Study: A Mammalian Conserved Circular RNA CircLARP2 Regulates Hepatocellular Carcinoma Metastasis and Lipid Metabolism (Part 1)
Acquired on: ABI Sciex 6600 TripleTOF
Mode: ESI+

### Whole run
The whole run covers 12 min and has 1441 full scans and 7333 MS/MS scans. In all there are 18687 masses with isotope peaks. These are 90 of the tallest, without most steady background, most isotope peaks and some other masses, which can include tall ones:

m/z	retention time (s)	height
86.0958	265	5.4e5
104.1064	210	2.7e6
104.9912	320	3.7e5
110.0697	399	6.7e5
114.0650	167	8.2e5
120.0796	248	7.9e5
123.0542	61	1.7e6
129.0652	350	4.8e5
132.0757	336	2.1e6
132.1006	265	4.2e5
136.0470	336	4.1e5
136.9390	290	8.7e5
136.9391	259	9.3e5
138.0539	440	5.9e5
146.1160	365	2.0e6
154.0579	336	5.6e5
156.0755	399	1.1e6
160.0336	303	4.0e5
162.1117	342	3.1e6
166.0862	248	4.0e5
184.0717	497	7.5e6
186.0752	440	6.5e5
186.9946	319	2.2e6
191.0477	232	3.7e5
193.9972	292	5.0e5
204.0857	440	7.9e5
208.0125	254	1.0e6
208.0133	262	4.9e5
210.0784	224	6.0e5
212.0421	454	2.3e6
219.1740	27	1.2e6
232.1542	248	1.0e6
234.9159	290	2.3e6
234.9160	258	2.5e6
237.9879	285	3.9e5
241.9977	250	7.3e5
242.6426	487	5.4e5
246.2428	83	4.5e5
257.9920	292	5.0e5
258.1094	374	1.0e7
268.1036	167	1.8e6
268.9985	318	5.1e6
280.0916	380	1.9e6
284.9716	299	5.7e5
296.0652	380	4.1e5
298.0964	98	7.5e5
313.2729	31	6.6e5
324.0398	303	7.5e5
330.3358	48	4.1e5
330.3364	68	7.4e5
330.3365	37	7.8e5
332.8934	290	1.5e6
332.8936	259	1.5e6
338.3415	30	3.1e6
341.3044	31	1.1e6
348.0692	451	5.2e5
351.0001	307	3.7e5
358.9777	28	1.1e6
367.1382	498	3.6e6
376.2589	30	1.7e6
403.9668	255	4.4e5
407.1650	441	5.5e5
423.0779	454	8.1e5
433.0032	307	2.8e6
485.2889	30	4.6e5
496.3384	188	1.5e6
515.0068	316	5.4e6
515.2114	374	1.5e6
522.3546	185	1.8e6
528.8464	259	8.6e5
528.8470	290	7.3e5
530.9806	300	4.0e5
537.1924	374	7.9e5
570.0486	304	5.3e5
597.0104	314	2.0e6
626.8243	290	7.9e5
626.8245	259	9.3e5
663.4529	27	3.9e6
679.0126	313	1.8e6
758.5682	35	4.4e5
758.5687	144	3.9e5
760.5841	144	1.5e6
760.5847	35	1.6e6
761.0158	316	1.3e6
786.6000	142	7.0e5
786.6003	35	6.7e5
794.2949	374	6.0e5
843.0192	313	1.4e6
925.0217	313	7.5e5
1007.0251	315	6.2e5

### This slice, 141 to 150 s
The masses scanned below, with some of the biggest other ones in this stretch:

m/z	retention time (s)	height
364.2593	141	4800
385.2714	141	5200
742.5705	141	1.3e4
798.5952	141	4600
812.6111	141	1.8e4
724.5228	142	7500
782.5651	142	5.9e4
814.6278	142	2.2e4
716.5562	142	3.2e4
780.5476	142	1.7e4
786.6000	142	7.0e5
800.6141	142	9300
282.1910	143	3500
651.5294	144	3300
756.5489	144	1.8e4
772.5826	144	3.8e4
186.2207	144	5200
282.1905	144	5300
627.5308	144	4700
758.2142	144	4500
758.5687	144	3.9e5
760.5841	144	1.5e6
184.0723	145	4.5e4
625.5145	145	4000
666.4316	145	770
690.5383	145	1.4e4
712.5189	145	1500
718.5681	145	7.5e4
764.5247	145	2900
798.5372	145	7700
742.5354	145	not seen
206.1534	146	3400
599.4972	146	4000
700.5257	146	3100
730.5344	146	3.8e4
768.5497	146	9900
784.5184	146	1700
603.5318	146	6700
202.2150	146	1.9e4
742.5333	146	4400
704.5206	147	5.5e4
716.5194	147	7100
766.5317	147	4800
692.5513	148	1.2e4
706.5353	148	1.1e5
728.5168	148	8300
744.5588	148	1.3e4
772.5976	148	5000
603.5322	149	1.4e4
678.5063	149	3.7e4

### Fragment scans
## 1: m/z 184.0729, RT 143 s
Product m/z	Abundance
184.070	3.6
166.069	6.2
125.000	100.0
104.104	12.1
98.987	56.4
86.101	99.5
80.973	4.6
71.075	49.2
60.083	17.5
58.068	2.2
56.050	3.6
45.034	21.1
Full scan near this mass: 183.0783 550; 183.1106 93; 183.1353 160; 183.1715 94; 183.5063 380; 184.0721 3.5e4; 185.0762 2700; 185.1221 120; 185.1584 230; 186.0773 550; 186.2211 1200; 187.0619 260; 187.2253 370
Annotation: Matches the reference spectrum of Phosphocholine. Formula C5H14NO4P, ion [M+H]+, structure C[N+](C)(C)CCOP(=O)([O-])O.
Annotated peaks:
125.000 = C2H6O4P+
80.973 = H2O3P+
56.050 = C3H6N+
45.034 = C2H5O+

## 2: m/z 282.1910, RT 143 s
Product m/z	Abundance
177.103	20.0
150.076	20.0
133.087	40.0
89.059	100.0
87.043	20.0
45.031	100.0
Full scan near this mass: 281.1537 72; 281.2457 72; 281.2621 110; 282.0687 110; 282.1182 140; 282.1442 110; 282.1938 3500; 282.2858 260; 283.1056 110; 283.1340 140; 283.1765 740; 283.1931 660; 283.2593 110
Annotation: Best ion formula, uncertain: C12H28NO6+. This spectrum alone may not be enough to confirm it. (p = 0.66).
Annotated peaks:
150.076 = C5H12NO4+
89.059 = C4H9O2+
87.043 = C4H7O2+
Chance of each structure for C12H27NO6 [M+H]+:
OCCOCCOCCOCCN(CCO)CCO 0.12
OCCOCCNCCOCCOCCOCCO 0.04
none of these 0.84

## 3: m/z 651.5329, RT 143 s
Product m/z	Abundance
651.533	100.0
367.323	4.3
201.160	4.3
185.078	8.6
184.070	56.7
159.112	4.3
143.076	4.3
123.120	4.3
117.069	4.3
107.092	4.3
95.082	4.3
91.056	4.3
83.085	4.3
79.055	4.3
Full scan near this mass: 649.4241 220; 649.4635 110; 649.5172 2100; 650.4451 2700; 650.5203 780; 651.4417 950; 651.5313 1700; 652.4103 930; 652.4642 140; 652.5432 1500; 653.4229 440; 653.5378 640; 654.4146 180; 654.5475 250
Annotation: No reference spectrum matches. No confident formula. Fragments with one fitting formula: 83.085 C6H11+, 79.055 C6H7+.

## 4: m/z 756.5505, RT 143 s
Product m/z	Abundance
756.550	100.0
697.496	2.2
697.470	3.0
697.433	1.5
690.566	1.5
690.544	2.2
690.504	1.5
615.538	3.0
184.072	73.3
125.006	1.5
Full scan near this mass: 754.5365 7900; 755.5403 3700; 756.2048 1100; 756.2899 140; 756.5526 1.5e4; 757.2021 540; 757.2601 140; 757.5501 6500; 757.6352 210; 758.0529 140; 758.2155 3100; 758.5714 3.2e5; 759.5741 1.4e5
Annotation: Ion C42H79NO8P+, likely [M+H]+ of C42H78NO8P; structure open. (p = 0.94). Likely class: Glycerophospholipids.
Annotated peaks:
756.550 = C42H79NO8P+ (precursor)
615.538 = C40H71O4+
184.072 = C5H15NO4P+

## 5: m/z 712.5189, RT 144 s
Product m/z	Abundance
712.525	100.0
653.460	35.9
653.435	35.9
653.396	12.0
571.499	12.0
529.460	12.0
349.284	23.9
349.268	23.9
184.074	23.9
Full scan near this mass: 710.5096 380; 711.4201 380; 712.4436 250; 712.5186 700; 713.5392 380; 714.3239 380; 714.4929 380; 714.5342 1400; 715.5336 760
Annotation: The ion is C38H76NNaO7P+. (p = 0.94). Likely class: Glycerophospholipids. Another ion of the same compound would help confirm this.
Annotated peaks:
712.525 = C38H76NNaO7P+ (precursor)
349.268 = C20H38NaO3+

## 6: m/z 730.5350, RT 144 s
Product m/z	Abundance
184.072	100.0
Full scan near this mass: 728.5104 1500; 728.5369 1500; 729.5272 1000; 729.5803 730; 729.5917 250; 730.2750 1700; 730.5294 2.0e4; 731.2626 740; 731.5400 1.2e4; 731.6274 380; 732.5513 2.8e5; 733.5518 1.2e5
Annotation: The ion is C40H77NO8P+. (p = 1.00). Likely class: Glycerophospholipids.
Annotated peaks:
184.072 = C5H15NO4P+

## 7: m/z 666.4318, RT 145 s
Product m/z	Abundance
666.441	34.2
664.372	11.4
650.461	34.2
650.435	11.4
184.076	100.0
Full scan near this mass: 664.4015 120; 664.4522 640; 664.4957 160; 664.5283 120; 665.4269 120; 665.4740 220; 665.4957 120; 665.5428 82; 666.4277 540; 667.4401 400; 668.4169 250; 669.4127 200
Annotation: Tentatively the lipid PC 25:1;O2 (C33H64NO10P, [M+H]+). (p = 0.58).
Annotated peaks:
184.076 = C12H10NO+

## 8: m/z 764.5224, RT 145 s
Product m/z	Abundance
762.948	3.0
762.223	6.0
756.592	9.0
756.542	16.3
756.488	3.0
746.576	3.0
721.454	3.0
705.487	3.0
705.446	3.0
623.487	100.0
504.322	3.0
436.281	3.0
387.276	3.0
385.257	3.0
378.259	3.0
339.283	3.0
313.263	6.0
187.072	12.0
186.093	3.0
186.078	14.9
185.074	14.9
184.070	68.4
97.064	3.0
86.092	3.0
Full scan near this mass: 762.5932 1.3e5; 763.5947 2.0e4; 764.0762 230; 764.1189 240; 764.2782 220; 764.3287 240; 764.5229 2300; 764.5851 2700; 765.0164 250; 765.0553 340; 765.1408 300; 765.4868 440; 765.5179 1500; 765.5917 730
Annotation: The ion is C43H75NO8P+. The spectrum may be mixed.

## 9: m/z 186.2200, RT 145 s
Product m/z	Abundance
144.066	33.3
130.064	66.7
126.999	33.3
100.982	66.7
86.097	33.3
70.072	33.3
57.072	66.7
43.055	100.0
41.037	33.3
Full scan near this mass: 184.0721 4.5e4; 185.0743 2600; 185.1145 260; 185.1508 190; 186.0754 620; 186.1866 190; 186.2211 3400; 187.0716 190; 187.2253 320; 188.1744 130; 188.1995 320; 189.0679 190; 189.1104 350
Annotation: Best ion formula, uncertain: C12H28N+. Much of the strong signal is not assigned to this ion.

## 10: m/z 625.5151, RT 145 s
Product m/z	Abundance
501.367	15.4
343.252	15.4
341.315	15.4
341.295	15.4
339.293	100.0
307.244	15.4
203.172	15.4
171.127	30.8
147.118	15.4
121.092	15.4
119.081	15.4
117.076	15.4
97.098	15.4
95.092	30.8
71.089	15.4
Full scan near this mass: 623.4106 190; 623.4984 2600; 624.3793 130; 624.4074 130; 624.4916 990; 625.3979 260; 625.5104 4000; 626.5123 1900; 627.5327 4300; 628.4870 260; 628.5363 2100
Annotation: The ion is C39H70NaO4+. Another ion of the same compound would help confirm this.

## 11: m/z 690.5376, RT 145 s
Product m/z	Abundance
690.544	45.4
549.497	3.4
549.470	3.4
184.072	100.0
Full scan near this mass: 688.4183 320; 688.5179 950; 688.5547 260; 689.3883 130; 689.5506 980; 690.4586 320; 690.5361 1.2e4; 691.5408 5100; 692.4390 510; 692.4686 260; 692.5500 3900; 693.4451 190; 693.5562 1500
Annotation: Lipid: PC O-30:1 (C38H76NO7P, [M+H]+).
Annotated peaks:
690.544 = C38H77NO7P+ (precursor)
184.072 = C5H15NO4P+

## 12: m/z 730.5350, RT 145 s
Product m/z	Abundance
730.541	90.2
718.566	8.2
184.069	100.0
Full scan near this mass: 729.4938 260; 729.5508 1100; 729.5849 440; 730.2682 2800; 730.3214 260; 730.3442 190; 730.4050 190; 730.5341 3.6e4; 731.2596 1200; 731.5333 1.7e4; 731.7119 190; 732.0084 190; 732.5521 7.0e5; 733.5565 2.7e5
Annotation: The ion is C40H77NO8P+. A better scan would help confirm this. Much of the strong signal is not assigned to this ion.

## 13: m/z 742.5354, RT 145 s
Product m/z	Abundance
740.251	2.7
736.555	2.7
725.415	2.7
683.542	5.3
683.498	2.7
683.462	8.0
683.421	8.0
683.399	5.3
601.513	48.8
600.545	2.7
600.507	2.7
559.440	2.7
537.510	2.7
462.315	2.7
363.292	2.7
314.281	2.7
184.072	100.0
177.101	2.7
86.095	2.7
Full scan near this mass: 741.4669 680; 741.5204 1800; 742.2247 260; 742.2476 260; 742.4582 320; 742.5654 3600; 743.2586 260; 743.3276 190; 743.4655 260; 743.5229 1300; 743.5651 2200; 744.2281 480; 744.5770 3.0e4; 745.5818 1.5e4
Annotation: Best ion formula, uncertain: C41H77NO8P+. (p = 0.80). Likely class: Glycerophospholipids.
Annotated peaks:
683.462 = C38H68O8P+
184.072 = C5H15NO4P+

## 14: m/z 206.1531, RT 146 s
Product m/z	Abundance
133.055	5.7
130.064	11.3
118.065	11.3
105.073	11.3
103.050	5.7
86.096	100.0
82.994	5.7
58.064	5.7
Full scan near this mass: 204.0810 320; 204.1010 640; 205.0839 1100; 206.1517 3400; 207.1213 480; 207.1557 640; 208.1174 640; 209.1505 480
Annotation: Ion C13H20NO+, likely [M+H]+ of C13H19NO; structure open. (p = 0.71).
Annotated peaks:
118.065 = C8H8N+
86.096 = C5H12N+
58.064 = C3H8N+
Chance of each structure for C13H19NO [M+H]+:
CCN(CC)CCC(=O)c1ccccc1 0.46
none of these 0.54

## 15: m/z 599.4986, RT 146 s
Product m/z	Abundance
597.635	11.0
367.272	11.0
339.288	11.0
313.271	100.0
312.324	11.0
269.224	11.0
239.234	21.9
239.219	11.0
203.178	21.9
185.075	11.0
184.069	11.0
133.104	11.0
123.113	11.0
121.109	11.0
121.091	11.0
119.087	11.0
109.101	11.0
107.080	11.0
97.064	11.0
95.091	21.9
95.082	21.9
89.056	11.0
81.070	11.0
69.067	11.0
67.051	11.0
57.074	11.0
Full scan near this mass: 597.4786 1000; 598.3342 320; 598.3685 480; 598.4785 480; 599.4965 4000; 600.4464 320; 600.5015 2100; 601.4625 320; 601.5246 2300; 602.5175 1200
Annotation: Best ion formula, uncertain: C37H68NaO4+. Another ion of the same compound would help confirm this. (p = 0.72).
Annotated peaks:
313.271 = C19H37O3+
109.101 = C8H13+
97.064 = C6H9O+
81.070 = C6H9+

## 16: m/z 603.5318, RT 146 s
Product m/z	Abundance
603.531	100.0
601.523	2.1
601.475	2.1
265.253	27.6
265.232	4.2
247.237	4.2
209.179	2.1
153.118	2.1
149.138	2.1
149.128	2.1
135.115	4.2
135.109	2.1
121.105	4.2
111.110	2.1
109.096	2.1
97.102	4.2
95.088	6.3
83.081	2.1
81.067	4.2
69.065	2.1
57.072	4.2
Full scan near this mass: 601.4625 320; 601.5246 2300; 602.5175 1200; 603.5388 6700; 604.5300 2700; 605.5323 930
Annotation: The ion is C39H71O4+. (p = 0.91). Likely class: Glycerolipids.
Annotated peaks:
603.531 = C39H71O4+ (precursor)
265.253 = C18H33O+
97.102 = C7H13+

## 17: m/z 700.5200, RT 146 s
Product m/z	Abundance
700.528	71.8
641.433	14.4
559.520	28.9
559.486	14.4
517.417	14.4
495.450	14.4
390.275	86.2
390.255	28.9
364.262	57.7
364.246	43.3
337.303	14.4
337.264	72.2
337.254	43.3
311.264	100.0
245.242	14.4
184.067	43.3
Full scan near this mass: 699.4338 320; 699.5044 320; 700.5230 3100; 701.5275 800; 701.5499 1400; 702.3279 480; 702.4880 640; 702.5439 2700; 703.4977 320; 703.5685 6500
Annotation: Best ion formula, uncertain: C39H75NO7P+. A better scan would help confirm this. (p = 0.86).
Annotated peaks:
700.528 = C39H75NO7P+ (precursor)
559.520 = C34H72O3P+
559.486 = C33H68O4P+
390.275 = C20H41NO4P+
364.246 = C21H34NO4+
337.254 = C24H33O+

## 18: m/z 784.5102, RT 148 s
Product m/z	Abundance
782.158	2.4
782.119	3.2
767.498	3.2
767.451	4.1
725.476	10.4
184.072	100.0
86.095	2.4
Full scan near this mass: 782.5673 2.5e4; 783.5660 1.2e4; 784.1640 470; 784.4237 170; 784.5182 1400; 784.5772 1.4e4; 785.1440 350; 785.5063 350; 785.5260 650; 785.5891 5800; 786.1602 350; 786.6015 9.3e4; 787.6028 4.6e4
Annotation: Best ion formula, uncertain: C42H75NO10P+. (p = 0.76).
Annotated peaks:
725.476 = C40H70O9P+
184.072 = C5H15NO4P+

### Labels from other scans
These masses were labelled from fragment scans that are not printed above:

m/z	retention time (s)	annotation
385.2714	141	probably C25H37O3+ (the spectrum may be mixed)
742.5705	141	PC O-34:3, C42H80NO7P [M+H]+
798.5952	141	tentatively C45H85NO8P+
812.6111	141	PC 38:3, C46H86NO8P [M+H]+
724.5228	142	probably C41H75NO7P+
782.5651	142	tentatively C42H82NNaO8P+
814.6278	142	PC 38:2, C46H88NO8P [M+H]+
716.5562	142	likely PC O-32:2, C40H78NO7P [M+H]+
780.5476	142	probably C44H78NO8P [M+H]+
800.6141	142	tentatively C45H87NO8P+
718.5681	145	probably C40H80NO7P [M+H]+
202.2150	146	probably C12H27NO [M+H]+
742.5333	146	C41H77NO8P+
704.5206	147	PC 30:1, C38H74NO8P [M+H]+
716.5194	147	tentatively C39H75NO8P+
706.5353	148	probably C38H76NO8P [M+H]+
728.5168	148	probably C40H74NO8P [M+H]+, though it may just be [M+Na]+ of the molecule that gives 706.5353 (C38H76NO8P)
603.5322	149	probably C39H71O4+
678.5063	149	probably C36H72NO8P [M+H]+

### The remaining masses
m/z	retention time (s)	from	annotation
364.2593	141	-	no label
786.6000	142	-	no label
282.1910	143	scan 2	tentatively C12H28NO6+
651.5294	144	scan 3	no label
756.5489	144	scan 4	probably C42H78NO8P [M+H]+
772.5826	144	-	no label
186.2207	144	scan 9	tentatively C12H28N+ (the spectrum may be mixed)
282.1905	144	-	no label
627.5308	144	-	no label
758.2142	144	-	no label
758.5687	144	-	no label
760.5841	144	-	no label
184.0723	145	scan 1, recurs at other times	putatively Phosphocholine, C5H14NO4P [M+H]+ (perhaps background, or a peak's tail)
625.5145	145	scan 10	probably C39H70NaO4+
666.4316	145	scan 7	tentatively PC 25:1;O2, C33H64NO10P [M+H]+
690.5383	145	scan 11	PC O-30:1, C38H76NO7P [M+H]+
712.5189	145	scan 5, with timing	probably [M+Na]+ of the molecule that gives 690.5383 (PC O-30:1)
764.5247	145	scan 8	probably C43H75NO8P+ (the spectrum may be mixed)
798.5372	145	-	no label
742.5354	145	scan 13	tentatively C41H77NO8P+ (not in the survey scan, so doubtful)
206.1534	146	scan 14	probably C13H19NO [M+H]+
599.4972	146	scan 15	tentatively C37H68NaO4+
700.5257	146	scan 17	tentatively C39H75NO7P+
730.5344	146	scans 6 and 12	C40H77NO8P+
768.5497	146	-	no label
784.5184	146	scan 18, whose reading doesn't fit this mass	no label
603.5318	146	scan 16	C39H71O4+
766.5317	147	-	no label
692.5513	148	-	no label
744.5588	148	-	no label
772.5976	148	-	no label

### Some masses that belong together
- At 145 s, 2 masses probably come from one molecule, PC O-30:1 (C38H76NO7P): 690.5383 [M+H]+ and 712.5189 [M+Na]+.